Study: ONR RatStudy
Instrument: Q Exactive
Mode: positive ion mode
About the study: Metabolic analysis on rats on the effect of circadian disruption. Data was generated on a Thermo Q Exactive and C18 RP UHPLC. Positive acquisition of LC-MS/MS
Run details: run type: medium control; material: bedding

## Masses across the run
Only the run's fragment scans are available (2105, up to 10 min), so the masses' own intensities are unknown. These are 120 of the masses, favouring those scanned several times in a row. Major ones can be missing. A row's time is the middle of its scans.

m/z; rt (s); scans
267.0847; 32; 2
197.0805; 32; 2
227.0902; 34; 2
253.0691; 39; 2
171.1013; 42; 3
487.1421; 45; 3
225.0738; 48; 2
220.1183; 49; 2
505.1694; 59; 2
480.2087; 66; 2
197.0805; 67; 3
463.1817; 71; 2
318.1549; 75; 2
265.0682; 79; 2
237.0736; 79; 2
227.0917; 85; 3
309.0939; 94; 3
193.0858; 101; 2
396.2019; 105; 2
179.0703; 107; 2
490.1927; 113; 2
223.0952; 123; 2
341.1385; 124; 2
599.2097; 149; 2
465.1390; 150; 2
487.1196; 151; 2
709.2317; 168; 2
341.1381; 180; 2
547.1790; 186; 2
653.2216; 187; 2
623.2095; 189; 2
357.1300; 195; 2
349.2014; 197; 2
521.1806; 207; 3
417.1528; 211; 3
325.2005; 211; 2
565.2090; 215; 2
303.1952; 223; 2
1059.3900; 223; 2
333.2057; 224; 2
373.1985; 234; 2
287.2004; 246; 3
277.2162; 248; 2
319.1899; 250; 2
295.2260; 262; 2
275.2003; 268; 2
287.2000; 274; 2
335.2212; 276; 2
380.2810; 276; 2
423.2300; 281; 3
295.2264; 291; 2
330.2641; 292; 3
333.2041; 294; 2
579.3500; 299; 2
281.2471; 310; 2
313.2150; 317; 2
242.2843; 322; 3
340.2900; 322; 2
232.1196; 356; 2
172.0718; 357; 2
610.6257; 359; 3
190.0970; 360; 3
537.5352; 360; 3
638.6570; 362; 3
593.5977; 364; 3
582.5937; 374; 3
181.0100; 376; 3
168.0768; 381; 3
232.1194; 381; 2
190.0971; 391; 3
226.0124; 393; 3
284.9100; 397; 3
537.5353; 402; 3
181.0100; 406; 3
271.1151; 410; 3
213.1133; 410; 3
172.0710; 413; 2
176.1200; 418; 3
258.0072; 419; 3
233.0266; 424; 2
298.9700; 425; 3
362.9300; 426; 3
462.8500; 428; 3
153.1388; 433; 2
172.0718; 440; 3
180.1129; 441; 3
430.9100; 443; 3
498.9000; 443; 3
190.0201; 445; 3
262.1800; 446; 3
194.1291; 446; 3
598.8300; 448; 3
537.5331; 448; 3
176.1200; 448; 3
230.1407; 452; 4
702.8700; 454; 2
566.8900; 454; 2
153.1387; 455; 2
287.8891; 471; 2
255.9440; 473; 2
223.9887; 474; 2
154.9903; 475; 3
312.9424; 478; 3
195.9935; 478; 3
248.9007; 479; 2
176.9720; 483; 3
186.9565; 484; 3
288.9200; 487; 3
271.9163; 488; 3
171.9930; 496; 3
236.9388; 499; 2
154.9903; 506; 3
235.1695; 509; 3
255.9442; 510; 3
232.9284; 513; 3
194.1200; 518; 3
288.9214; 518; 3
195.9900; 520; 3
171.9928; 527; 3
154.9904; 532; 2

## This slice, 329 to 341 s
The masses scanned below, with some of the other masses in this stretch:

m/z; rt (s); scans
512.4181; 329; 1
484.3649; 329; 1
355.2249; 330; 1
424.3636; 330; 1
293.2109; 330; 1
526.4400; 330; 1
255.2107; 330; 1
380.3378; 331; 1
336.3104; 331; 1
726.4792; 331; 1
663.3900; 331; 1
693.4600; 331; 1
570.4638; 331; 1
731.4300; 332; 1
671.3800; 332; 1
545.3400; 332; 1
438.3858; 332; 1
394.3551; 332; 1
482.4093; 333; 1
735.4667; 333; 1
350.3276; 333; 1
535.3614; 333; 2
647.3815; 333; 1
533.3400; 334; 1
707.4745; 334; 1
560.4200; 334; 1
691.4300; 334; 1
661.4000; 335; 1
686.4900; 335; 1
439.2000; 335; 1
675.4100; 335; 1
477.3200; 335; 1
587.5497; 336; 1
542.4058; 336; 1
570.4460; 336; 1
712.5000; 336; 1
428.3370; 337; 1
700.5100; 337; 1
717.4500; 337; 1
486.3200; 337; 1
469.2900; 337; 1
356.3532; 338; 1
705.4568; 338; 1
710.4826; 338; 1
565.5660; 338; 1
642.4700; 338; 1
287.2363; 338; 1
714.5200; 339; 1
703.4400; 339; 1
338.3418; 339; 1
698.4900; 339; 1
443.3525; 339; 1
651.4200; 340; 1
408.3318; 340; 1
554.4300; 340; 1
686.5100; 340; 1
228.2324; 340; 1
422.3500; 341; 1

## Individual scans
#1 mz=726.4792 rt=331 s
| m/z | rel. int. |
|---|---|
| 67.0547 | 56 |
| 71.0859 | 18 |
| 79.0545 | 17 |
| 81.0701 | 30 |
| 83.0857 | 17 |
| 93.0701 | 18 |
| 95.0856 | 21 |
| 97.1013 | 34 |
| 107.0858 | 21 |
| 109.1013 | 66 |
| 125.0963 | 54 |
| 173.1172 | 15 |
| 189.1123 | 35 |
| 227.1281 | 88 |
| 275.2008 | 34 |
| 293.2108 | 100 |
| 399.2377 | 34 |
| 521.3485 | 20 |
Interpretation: Fragments with one fitting formula: 109.1013 C8H13+, 107.0858 C8H11+, 97.1013 C7H13+, 95.0856 C7H11+, 93.0701 C7H9+, 83.0857 C6H11+, 81.0701 C6H9+, 79.0545 C6H7+, 71.0859 C5H11+, 67.0547 C5H7+. Formula candidates: C39H68NO11+, score 0.33. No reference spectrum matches.

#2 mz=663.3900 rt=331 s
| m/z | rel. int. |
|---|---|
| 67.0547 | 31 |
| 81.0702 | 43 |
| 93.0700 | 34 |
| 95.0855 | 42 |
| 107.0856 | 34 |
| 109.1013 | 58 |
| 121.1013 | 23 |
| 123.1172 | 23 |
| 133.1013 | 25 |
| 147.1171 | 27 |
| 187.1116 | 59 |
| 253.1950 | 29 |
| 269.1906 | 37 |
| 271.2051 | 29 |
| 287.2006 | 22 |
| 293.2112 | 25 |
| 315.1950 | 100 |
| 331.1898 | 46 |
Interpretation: Fragments with one fitting formula: 147.1171 C11H15+, 133.1013 C10H13+, 123.1172 C9H15+, 121.1013 C9H13+, 109.1013 C8H13+, 107.0856 C8H11+, 95.0855 C7H11+, 93.0700 C7H9+, 81.0702 C6H9+, 67.0547 C5H7+. Formula candidates: C40H55O8+, score 0.17. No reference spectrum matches.

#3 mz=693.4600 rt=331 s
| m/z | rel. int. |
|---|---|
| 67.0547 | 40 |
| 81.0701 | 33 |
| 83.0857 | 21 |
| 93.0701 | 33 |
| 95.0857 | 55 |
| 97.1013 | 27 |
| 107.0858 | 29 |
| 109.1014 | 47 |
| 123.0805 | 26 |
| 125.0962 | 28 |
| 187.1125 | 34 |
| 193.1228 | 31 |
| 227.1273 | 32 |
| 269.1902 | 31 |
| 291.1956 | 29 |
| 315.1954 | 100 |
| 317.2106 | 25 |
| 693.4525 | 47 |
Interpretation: Fragments with one fitting formula: 109.1014 C8H13+, 107.0858 C8H11+, 97.1013 C7H13+, 95.0857 C7H11+, 93.0701 C7H9+, 83.0857 C6H11+, 81.0701 C6H9+, 67.0547 C5H7+. Formula candidates: C39H65O10+, score 0.11. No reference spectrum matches.

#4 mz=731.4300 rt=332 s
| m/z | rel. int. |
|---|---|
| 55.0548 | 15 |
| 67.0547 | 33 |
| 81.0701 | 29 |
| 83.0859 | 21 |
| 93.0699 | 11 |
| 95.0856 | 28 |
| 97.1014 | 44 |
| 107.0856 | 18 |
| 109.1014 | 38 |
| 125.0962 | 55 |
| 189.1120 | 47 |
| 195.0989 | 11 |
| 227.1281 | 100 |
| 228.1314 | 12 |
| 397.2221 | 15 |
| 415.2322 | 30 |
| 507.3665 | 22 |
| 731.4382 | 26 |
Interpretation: Fragments with one fitting formula: 109.1014 C8H13+, 107.0856 C8H11+, 97.1014 C7H13+, 95.0856 C7H11+, 93.0699 C7H9+, 83.0859 C6H11+, 81.0701 C6H9+, 67.0547 C5H7+, 55.0548 C4H7+. No confident formula. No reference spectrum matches.

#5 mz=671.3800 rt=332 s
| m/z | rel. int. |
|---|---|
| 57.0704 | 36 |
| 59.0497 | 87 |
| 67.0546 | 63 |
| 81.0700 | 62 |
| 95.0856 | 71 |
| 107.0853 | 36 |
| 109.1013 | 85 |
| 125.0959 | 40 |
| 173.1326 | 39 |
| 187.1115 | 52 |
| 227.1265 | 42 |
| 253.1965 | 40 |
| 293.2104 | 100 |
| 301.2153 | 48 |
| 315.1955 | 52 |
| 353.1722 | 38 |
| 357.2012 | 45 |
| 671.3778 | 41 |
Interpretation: Fragments with one fitting formula: 173.1326 C13H17+, 109.1013 C8H13+, 107.0853 C8H11+, 95.0856 C7H11+, 81.0700 C6H9+, 67.0546 C5H7+, 59.0497 C3H7O+, 57.0704 C4H9+. No confident formula. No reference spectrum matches.

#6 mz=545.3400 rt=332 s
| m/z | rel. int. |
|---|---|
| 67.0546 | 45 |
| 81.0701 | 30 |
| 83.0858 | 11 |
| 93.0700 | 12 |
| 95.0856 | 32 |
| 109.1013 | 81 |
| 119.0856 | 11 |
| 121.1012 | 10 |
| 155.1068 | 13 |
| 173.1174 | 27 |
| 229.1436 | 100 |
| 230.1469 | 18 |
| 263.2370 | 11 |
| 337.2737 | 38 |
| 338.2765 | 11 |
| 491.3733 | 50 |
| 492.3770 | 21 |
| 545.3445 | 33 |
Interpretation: Fragments with one fitting formula: 121.1012 C9H13+, 119.0856 C9H11+, 109.1013 C8H13+, 95.0856 C7H11+, 93.0700 C7H9+, 83.0858 C6H11+, 81.0701 C6H9+, 67.0546 C5H7+. No confident formula. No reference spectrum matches.

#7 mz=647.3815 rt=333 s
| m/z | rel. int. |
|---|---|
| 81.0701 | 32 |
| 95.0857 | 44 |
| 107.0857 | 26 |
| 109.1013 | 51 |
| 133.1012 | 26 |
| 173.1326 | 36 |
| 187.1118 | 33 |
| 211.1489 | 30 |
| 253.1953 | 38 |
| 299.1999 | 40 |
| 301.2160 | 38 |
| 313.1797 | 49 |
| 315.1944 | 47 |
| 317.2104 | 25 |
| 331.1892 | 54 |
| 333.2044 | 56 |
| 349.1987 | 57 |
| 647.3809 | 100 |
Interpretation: Fragments with one fitting formula: 173.1326 C13H17+, 133.1012 C10H13+, 109.1013 C8H13+, 107.0857 C8H11+, 95.0857 C7H11+, 81.0701 C6H9+. No confident formula. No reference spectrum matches.

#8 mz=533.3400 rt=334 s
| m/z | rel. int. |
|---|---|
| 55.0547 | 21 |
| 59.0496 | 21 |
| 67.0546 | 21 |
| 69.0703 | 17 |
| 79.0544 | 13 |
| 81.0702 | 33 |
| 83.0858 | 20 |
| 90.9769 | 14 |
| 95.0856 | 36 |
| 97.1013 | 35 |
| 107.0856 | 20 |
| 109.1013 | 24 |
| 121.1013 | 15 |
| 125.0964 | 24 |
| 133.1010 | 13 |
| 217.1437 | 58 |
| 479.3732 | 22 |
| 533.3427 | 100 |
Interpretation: Formula candidates: C31H50O5P+, score 0.64. Assuming C31H50O5P+: peaks explained: 133.1010 C10H13+, 125.0964 C8H13O+, 121.1013 C9H13+, 109.1013 C8H13+, 107.0856 C8H11+, 97.1013 C7H13+, 95.0856 C7H11+, 83.0858 C6H11+, 81.0702 C6H9+, 79.0544 C6H7+, 69.0703 C5H9+, 67.0546 C5H7+, 59.0496 C3H7O+, 55.0547 C4H7+. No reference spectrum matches.

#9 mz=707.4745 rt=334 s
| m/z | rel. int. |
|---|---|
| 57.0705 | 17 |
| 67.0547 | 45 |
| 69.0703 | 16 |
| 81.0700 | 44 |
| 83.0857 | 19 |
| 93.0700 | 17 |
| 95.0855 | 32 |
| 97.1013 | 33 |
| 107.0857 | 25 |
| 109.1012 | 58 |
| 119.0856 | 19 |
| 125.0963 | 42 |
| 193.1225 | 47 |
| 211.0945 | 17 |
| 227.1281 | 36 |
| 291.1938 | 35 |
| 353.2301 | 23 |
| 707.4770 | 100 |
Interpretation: Fragments with one fitting formula: 119.0856 C9H11+, 109.1012 C8H13+, 107.0857 C8H11+, 97.1013 C7H13+, 95.0855 C7H11+, 93.0700 C7H9+, 83.0857 C6H11+, 81.0700 C6H9+, 69.0703 C5H9+, 67.0547 C5H7+, 57.0705 C4H9+. No confident formula. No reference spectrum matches.

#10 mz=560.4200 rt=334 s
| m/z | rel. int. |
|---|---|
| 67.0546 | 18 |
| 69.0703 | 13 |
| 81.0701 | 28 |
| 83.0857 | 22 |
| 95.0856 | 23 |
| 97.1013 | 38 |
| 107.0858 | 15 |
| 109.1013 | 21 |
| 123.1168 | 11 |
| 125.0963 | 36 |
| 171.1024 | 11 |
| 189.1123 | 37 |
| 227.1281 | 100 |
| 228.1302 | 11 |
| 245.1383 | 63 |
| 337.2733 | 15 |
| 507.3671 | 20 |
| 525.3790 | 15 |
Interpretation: Tentative composition C30H58NO8+.
Fragment ions: 67.0546: C5H7+ | 69.0703: C5H9+ | 81.0701: C6H9+ | 83.0857: C6H11+ | 95.0856: C7H11+ | 97.1013: C7H13+ | 107.0858: C8H11+ | 109.1013: C8H13+ | 123.1168: C9H15+ | 125.0963: C8H13O+ | 171.1024: C9H15O3+ | 189.1123: C9H17O4+ | 227.1281: C12H19O4+ | 245.1383: C12H21O5+ | 337.2733: C21H37O3+ | 507.3671: C30H51O6+ (loss of 2 H2O + NH3) | 525.3790: C30H53O7+ (loss of H2O + NH3)

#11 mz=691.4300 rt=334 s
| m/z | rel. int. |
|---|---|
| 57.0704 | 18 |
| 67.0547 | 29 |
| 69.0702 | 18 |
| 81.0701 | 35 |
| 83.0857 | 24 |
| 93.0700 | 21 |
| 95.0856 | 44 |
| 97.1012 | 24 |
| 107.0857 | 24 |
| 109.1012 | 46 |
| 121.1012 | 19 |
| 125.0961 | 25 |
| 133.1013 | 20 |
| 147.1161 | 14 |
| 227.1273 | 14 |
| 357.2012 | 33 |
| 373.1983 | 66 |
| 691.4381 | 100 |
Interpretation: Fragments with one fitting formula: 133.1013 C10H13+, 121.1012 C9H13+, 109.1012 C8H13+, 107.0857 C8H11+, 97.1012 C7H13+, 95.0856 C7H11+, 93.0700 C7H9+, 83.0857 C6H11+, 81.0701 C6H9+, 69.0702 C5H9+, 67.0547 C5H7+, 57.0704 C4H9+. No confident formula. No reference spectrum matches.

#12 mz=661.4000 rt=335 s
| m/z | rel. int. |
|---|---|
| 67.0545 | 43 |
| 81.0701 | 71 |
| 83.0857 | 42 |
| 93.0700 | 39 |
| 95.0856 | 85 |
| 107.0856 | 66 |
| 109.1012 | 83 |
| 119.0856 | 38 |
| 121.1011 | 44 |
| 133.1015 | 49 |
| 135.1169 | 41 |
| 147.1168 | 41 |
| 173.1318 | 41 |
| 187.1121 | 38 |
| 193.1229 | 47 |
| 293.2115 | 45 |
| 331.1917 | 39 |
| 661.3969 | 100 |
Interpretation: Fragments with one fitting formula: 147.1168 C11H15+, 135.1169 C10H15+, 133.1015 C10H13+, 121.1011 C9H13+, 119.0856 C9H11+, 109.1012 C8H13+, 107.0856 C8H11+, 95.0856 C7H11+, 93.0700 C7H9+, 83.0857 C6H11+, 81.0701 C6H9+, 67.0545 C5H7+. Formula candidates: C30H61O15+, score 0.14. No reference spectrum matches.

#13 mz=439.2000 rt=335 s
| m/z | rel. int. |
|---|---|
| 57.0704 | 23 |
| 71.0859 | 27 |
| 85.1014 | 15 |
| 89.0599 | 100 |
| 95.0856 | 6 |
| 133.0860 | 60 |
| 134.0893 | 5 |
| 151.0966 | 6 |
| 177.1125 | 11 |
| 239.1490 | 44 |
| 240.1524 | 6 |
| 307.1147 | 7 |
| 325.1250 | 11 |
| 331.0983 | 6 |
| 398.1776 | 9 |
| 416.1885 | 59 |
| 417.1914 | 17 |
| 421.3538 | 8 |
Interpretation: Fragments with one fitting formula: 95.0856 C7H11+, 89.0599 C4H9O2+, 85.1014 C6H13+, 71.0859 C5H11+, 57.0704 C4H9+. No confident formula. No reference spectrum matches.

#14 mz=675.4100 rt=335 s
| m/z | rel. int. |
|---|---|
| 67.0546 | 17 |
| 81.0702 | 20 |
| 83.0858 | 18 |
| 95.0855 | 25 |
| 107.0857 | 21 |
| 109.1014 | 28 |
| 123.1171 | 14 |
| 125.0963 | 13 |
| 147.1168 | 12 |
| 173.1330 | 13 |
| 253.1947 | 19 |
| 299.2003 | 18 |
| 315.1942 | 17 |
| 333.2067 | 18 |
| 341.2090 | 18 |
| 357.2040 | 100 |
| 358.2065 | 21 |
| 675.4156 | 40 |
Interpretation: Fragments with one fitting formula: 173.1330 C13H17+, 147.1168 C11H15+, 123.1171 C9H15+, 109.1014 C8H13+, 107.0857 C8H11+, 95.0855 C7H11+, 83.0858 C6H11+, 81.0702 C6H9+, 67.0546 C5H7+. No confident formula. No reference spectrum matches.

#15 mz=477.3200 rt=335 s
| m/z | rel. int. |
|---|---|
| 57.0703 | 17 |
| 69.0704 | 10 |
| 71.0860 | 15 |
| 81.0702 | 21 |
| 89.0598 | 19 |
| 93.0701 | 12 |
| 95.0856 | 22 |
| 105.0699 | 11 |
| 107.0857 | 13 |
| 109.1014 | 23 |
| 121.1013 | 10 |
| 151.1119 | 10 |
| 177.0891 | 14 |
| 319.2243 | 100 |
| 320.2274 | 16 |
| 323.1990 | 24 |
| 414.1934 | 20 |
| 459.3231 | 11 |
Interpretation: Fragments with one fitting formula: 121.1013 C9H13+, 109.1014 C8H13+, 107.0857 C8H11+, 105.0699 C8H9+, 95.0856 C7H11+, 93.0701 C7H9+, 89.0598 C4H9O2+, 81.0702 C6H9+, 71.0860 C5H11+, 69.0704 C5H9+, 57.0703 C4H9+. No confident formula. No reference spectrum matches.

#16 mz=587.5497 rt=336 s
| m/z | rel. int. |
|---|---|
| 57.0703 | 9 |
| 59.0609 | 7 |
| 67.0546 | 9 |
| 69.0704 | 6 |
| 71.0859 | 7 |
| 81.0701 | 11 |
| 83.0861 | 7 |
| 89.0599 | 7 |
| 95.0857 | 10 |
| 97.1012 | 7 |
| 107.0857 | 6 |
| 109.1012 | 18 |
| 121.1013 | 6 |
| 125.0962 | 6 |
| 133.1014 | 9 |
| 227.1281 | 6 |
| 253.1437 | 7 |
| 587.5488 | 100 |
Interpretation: [M+Na]+ of C36H72N2O2; a weak lead is N-[2-(hexadecanoylamino)ethyl]octadecanamide, CCCCCCCCCCCCCCCCCC(=O)NCCNC(=O)CCCCCCCCCCCCCCC or something close to it. Another ion of the same compound would help confirm this. Confidence 0.57.
Fragment ions: 57.0703: C4H9+ | 59.0609: C2H7N2+ | 67.0546: C5H7+ | 69.0704: C5H9+ | 71.0859: C5H11+ | 81.0701: C6H9+ | 83.0861: C6H11+ | 95.0857: C7H11+ | 97.1012: C7H13+ | 107.0857: C8H11+ | 109.1012: C8H13+ | 121.1013: C9H13+ | 125.0962: C8H13O+ | 133.1014: C10H13+ | 587.5488: precursor

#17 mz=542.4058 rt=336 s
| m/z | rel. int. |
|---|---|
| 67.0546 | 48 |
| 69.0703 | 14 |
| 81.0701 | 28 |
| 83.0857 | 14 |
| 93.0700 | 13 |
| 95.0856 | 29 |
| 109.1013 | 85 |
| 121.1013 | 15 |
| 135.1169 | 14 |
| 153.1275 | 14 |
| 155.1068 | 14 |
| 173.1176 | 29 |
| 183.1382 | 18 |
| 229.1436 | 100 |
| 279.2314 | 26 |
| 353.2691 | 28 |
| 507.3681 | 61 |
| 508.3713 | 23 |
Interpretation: Tentative composition C30H56NO7+.
Fragment ions: 67.0546: C5H7+ | 69.0703: C5H9+ | 81.0701: C6H9+ | 83.0857: C6H11+ | 93.0700: C7H9+ | 95.0856: C7H11+ | 109.1013: C8H13+ | 121.1013: C9H13+ | 135.1169: C10H15+ | 153.1275: C10H17O+ | 155.1068: C9H15O2+ | 173.1176: C9H17O3+ | 183.1382: C11H19O2+ | 229.1436: C12H21O4+ | 279.2314: C18H31O2+ | 353.2691: C21H37O4+ (loss of C9H19NO3) | 507.3681: C30H51O6+ (loss of H2O + NH3)

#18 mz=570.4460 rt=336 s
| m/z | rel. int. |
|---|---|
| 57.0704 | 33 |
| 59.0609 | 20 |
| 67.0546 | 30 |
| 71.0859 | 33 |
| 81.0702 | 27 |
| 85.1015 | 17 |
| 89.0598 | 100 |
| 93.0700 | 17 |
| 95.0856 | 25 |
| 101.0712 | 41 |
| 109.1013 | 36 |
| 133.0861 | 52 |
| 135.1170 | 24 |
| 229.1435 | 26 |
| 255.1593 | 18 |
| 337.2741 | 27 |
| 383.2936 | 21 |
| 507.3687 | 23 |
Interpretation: Fragments with one fitting formula: 135.1170 C10H15+, 109.1013 C8H13+, 101.0712 C4H9N2O+, 95.0856 C7H11+, 93.0700 C7H9+, 89.0598 C4H9O2+, 85.1015 C6H13+, 81.0702 C6H9+, 71.0859 C5H11+, 67.0546 C5H7+, 59.0609 C2H7N2+, 57.0704 C4H9+. No confident formula. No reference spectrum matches.

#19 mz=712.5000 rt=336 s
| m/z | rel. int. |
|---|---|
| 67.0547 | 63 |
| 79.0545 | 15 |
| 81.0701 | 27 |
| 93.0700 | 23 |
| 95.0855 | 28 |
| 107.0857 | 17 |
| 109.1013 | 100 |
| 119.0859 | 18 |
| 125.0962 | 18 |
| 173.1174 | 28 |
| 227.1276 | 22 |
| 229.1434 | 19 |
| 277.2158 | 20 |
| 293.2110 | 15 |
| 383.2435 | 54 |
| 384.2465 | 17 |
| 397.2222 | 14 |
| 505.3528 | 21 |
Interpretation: Tentative composition C39H70NO10+. Another ion of the same compound would help confirm this. Confidence 0.70.
Fragment ions: 67.0547: C5H7+ | 79.0545: C6H7+ | 81.0701: C6H9+ | 93.0700: C7H9+ | 95.0855: C7H11+ | 107.0857: C8H11+ | 109.1013: C8H13+ | 119.0859: C9H11+ | 125.0962: C8H13O+ | 173.1174: C9H17O3+ | 227.1276: C12H19O4+ | 229.1434: C12H21O4+ | 277.2158: C18H29O2+ | 293.2110: C18H29O3+ | 383.2435: C21H35O6+ | 397.2222: C21H33O7+ | 505.3528: C30H49O6+

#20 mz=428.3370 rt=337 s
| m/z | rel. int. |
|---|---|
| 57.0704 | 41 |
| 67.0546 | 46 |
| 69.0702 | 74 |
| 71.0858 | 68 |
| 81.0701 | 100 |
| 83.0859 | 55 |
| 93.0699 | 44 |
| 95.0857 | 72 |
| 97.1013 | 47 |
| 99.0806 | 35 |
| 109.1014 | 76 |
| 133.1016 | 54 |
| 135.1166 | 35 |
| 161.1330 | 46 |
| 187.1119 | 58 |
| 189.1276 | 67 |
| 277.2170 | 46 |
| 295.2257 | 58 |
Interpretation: Tentative composition C24H46NO5+. Confidence 0.61.
Fragment ions: 57.0704: C4H9+ | 67.0546: C5H7+ | 69.0702: C5H9+ | 71.0858: C5H11+ | 81.0701: C6H9+ | 83.0859: C6H11+ | 93.0699: C7H9+ | 95.0857: C7H11+ | 97.1013: C7H13+ | 99.0806: C6H11O+ | 109.1014: C8H13+ | 133.1016: C10H13+ | 135.1166: C10H15+ | 161.1330: C12H17+ | 187.1119: C13H15O+ | 189.1276: C13H17O+ | 295.2257: C18H31O3+ (loss of C6H15NO2)

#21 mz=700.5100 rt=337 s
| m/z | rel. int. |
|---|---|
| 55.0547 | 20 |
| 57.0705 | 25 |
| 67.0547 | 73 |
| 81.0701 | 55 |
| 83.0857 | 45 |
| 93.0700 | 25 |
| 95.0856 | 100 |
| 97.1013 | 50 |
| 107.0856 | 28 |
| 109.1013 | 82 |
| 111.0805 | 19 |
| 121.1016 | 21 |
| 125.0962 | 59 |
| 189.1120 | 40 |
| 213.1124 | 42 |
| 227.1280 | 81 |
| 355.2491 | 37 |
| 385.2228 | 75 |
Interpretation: Fragments with one fitting formula: 121.1016 C9H13+, 109.1013 C8H13+, 107.0856 C8H11+, 97.1013 C7H13+, 95.0856 C7H11+, 93.0700 C7H9+, 83.0857 C6H11+, 81.0701 C6H9+, 67.0547 C5H7+, 57.0705 C4H9+, 55.0547 C4H7+. No confident formula. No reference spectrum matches.

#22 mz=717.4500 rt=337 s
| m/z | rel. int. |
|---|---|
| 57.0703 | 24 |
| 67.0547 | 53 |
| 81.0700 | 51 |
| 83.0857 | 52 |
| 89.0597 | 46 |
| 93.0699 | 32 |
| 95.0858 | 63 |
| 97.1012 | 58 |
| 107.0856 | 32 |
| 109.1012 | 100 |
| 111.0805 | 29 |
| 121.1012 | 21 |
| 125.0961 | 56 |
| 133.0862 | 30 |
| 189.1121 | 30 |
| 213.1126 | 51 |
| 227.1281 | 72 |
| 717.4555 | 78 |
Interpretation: Fragments with one fitting formula: 121.1012 C9H13+, 109.1012 C8H13+, 107.0856 C8H11+, 97.1012 C7H13+, 95.0858 C7H11+, 93.0699 C7H9+, 89.0597 C4H9O2+, 83.0857 C6H11+, 81.0700 C6H9+, 67.0547 C5H7+, 57.0703 C4H9+. No confident formula. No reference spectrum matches.

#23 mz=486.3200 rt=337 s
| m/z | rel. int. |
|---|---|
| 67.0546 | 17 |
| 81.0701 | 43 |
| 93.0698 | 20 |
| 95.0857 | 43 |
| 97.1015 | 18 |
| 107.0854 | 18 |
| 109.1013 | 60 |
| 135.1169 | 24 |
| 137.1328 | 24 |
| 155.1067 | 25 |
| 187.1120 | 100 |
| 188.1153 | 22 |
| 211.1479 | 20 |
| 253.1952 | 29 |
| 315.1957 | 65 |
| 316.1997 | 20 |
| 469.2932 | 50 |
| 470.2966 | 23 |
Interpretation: Neutral losses: NH3 to 469.2932. Formula candidates: C29H44NO5+, score 0.59. The first would be C29H40O5 as [M+NH4]+. Assuming C29H44NO5+: fragment formulas: 469.2932 C29H41O5+, 315.1957 C20H27O3+, 253.1952 C19H25+, 211.1479 C16H19+, 187.1120 C13H15O+, 155.1067 C9H15O2+, 137.1328 C10H17+, 135.1169 C10H15+, 109.1013 C8H13+, 107.0854 C8H11+, 97.1015 C7H13+, 95.0857 C7H11+, 93.0698 C7H9+, 81.0701 C6H9+, 67.0546 C5H7+. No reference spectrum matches.

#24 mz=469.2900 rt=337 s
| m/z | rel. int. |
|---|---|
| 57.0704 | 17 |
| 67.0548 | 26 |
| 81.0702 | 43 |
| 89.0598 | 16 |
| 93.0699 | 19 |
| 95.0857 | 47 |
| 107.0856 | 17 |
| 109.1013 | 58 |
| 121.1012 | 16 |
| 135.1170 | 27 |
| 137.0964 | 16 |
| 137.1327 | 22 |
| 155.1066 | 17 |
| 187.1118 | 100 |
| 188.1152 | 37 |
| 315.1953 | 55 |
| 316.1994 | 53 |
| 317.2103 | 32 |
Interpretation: Probably LPG O-16:1, C22H45O8P, as [M+H]+. A better scan would help confirm this. Confidence 0.74.
Fragment ions: 57.0704: C4H9+ | 67.0548: C5H7+ | 81.0702: C6H9+ | 89.0598: C4H9O2+ | 93.0699: C7H9+ | 95.0857: C7H11+ | 107.0856: C8H11+ | 109.1013: C8H13+ | 121.1012: C9H13+ | 135.1170: C10H15+ | 137.0964: C9H13O+ | 137.1327: C10H17+ | 155.1066: C9H15O2+ | 187.1118: C13H15O+ | 315.1953: C13H32O6P+ (loss of C9H14O2) | 317.2103: C20H29O3+

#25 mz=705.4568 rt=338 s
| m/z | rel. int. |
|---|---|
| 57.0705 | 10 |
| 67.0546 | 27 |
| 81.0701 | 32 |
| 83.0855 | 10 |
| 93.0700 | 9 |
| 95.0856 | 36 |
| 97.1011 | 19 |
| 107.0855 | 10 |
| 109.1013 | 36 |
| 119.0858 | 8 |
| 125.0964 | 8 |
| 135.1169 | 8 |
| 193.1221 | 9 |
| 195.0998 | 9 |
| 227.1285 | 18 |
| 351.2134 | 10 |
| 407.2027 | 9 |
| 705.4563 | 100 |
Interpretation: Fragments with one fitting formula: 135.1169 C10H15+, 119.0858 C9H11+, 109.1013 C8H13+, 107.0855 C8H11+, 97.1011 C7H13+, 95.0856 C7H11+, 93.0700 C7H9+, 83.0855 C6H11+, 81.0701 C6H9+, 67.0546 C5H7+, 57.0705 C4H9+. Formula candidates: C38H66NaO10+, score 0.09. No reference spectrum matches.

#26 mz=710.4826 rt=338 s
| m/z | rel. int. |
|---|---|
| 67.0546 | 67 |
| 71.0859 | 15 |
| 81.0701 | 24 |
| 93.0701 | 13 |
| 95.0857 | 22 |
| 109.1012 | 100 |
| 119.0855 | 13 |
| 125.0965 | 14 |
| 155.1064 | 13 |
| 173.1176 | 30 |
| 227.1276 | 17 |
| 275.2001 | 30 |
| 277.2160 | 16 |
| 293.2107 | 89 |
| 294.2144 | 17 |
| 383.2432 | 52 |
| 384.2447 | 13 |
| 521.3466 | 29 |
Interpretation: Tentative composition C39H68NO10+. Confidence 0.53.
Fragment ions: 67.0546: C5H7+ | 71.0859: C5H11+ | 81.0701: C6H9+ | 93.0701: C7H9+ | 95.0857: C7H11+ | 109.1012: C8H13+ | 119.0855: C9H11+ | 125.0965: C8H13O+ | 155.1064: C9H15O2+ | 173.1176: C9H17O3+ | 227.1276: C12H19O4+ | 275.2001: C18H27O2+ | 277.2160: C18H29O2+ | 293.2107: C18H29O3+ | 383.2432: C21H35O6+ | 521.3466: C30H49O7+ (loss of C9H19NO3)

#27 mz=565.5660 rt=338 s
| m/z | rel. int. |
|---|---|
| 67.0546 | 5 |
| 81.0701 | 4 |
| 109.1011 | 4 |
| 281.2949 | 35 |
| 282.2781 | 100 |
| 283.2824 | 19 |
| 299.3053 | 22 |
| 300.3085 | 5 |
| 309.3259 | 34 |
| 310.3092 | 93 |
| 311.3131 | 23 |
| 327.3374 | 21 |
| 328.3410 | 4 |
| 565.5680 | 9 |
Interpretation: Likely N-[2-(hexadecanoylamino)ethyl]octadecanamide, CCCCCCCCCCCCCCCCCC(=O)NCCNC(=O)CCCCCCCCCCCCCCC or a close isomer (C36H72N2O2, [M+H]+). Confidence 0.73. Likely class: Fatty Acyls.
Fragment ions: 67.0546: C5H7+ | 81.0701: C6H9+ | 109.1011: C8H13+ | 281.2949: C18H37N2+ | 282.2781: C18H36NO+ | 299.3053: C18H39N2O+ | 309.3259: C20H41N2+ | 310.3092: C20H40NO+ | 327.3374: C20H43N2O+ | 565.5680: precursor

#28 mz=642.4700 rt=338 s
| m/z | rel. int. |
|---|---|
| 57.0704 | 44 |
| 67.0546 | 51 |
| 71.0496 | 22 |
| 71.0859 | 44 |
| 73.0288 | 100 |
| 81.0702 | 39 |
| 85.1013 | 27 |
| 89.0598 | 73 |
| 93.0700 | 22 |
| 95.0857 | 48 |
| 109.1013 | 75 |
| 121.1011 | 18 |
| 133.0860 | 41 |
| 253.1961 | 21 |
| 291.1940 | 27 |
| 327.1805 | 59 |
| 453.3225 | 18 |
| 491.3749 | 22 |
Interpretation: Fragments with one fitting formula: 121.1011 C9H13+, 109.1013 C8H13+, 95.0857 C7H11+, 93.0700 C7H9+, 89.0598 C4H9O2+, 85.1013 C6H13+, 81.0702 C6H9+, 73.0288 C3H5O2+, 71.0859 C5H11+, 71.0496 C4H7O+, 67.0546 C5H7+, 57.0704 C4H9+. No confident formula. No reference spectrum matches.

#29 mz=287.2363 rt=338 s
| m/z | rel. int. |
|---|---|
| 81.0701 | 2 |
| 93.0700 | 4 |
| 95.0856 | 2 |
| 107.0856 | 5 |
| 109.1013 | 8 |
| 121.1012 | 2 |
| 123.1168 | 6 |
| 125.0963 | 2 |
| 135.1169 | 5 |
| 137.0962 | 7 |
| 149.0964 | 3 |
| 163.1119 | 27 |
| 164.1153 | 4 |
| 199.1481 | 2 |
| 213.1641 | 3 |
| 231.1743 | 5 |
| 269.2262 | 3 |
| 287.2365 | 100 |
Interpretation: C20H31O+; most likely C20H30O as [M+H]+. No structure assigned. Confidence 0.95. Likely class: Prenol lipids.
Fragment ions: 81.0701: C6H9+ | 93.0700: C7H9+ (loss of C13H22O) | 95.0856: C7H11+ (loss of C13H20O) | 107.0856: C8H11+ (loss of C12H20O) | 109.1013: C8H13+ (loss of C12H18O) | 121.1012: C9H13+ (loss of C11H18O) | 123.1168: C9H15+ (loss of C11H16O) | 125.0963: C8H13O+ (loss of C12H18) | 135.1169: C10H15+ (loss of C10H16O) | 137.0962: C9H13O+ (loss of C11H18) | 149.0964: C10H13O+ (loss of C10H18) | 163.1119: C11H15O+ (loss of C9H16) | 199.1481: C15H19+ (loss of C5H12O) | 213.1641: C16H21+ (loss of C4H10O) | 231.1743: C16H23O+ (loss of C4H8) | 269.2262: C20H29+ (loss of H2O) | 287.2365: precursor

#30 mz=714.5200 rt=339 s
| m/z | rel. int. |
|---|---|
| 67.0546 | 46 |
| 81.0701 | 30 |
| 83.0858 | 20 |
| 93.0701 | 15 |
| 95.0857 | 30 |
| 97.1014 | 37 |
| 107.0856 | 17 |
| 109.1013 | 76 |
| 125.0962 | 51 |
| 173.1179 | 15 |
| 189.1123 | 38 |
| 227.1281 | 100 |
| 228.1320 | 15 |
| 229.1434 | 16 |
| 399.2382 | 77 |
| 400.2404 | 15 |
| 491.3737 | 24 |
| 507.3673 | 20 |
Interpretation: Tentative composition C39H72NO10+.
Fragment ions: 67.0546: C5H7+ | 81.0701: C6H9+ | 83.0858: C6H11+ | 93.0701: C7H9+ | 95.0857: C7H11+ | 97.1014: C7H13+ | 107.0856: C8H11+ | 109.1013: C8H13+ | 125.0962: C8H13O+ | 173.1179: C9H17O3+ | 189.1123: C9H17O4+ | 227.1281: C12H19O4+ | 229.1434: C12H21O4+ | 399.2382: C21H35O7+ | 491.3737: C30H51O5+ | 507.3673: C30H51O6+

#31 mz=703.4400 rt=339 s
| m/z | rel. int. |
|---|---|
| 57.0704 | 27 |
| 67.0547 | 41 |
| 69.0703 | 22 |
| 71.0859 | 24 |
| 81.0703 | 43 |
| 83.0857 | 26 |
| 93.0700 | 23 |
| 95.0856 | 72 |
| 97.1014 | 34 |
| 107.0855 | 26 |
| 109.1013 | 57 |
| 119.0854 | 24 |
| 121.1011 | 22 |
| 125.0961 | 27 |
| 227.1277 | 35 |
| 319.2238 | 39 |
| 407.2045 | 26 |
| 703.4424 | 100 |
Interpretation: Fragments with one fitting formula: 121.1011 C9H13+, 119.0854 C9H11+, 109.1013 C8H13+, 107.0855 C8H11+, 97.1014 C7H13+, 95.0856 C7H11+, 93.0700 C7H9+, 83.0857 C6H11+, 81.0703 C6H9+, 71.0859 C5H11+, 69.0703 C5H9+, 67.0547 C5H7+, 57.0704 C4H9+. Formula candidates: C40H63O10+, score 0.30. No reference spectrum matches.

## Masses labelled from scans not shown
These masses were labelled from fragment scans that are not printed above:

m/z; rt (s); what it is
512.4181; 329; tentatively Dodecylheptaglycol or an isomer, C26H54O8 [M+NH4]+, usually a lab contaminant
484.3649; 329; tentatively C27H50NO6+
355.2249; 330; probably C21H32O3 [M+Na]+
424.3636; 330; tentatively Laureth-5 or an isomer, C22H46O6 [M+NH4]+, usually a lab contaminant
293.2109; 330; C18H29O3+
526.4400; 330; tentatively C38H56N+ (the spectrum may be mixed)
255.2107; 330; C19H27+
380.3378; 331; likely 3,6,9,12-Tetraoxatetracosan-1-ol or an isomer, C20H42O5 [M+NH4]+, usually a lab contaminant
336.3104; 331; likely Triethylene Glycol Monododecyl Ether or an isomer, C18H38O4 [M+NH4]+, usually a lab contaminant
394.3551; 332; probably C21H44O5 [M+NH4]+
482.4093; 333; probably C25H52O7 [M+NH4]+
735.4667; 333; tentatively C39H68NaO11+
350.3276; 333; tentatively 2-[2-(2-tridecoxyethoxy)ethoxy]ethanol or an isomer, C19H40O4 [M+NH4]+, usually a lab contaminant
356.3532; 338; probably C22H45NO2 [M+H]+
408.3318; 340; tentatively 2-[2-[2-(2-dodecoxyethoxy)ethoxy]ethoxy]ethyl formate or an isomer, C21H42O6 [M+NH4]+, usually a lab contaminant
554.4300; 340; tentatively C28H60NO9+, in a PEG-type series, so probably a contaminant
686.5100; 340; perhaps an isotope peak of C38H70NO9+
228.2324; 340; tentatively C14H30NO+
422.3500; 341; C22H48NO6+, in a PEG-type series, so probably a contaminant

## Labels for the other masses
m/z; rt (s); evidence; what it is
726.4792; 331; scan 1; unknown
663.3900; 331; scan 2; unknown
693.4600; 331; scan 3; unknown
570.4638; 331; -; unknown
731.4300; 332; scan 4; unknown
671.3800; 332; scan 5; unknown
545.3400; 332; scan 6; unknown
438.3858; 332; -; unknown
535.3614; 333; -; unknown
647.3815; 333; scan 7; unknown
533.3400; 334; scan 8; unknown
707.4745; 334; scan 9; unknown
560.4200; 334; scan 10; tentatively C30H58NO8+
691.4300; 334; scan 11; unknown
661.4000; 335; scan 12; unknown
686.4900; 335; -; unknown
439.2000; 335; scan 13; unknown
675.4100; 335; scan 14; unknown
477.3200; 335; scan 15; unknown
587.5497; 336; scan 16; tentatively N-[2-(hexadecanoylamino)ethyl]octadecanamide or an isomer, C36H72N2O2 [M+Na]+, usually a lab contaminant
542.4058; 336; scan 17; tentatively C30H56NO7+
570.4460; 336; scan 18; unknown
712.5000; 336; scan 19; tentatively C39H70NO10+
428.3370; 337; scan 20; tentatively C24H46NO5+
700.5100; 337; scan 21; unknown
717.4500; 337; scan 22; unknown
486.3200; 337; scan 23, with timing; probably [M+NH4]+ of the molecule that gives 469.2900 (likely LPG O-16:1)
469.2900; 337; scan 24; likely LPG O-16:1, C22H45O8P [M+H]+
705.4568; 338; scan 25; unknown
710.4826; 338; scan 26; tentatively C39H68NO10+
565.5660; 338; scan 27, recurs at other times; likely N-[2-(hexadecanoylamino)ethyl]octadecanamide or an isomer, C36H72N2O2 [M+H]+, usually a lab contaminant (perhaps background, or a peak's tail)
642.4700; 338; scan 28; unknown
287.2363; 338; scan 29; probably C20H30O [M+H]+
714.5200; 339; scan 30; tentatively C39H72NO10+
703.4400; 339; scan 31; unknown
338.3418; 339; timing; probably [M+H-H2O]+ of the molecule that gives 356.3532 (C22H45NO2)
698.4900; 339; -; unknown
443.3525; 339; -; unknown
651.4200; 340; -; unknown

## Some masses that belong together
- At 337 s, 2 masses probably come from one molecule, likely LPG O-16:1 (C22H45O8P): 469.2900 [M+H]+ and 486.3200 [M+NH4]+.
- At 338 s, 2 masses probably come from one molecule, C22H45NO2: 356.3532 [M+H]+ and 338.3418 [M+H-H2O]+.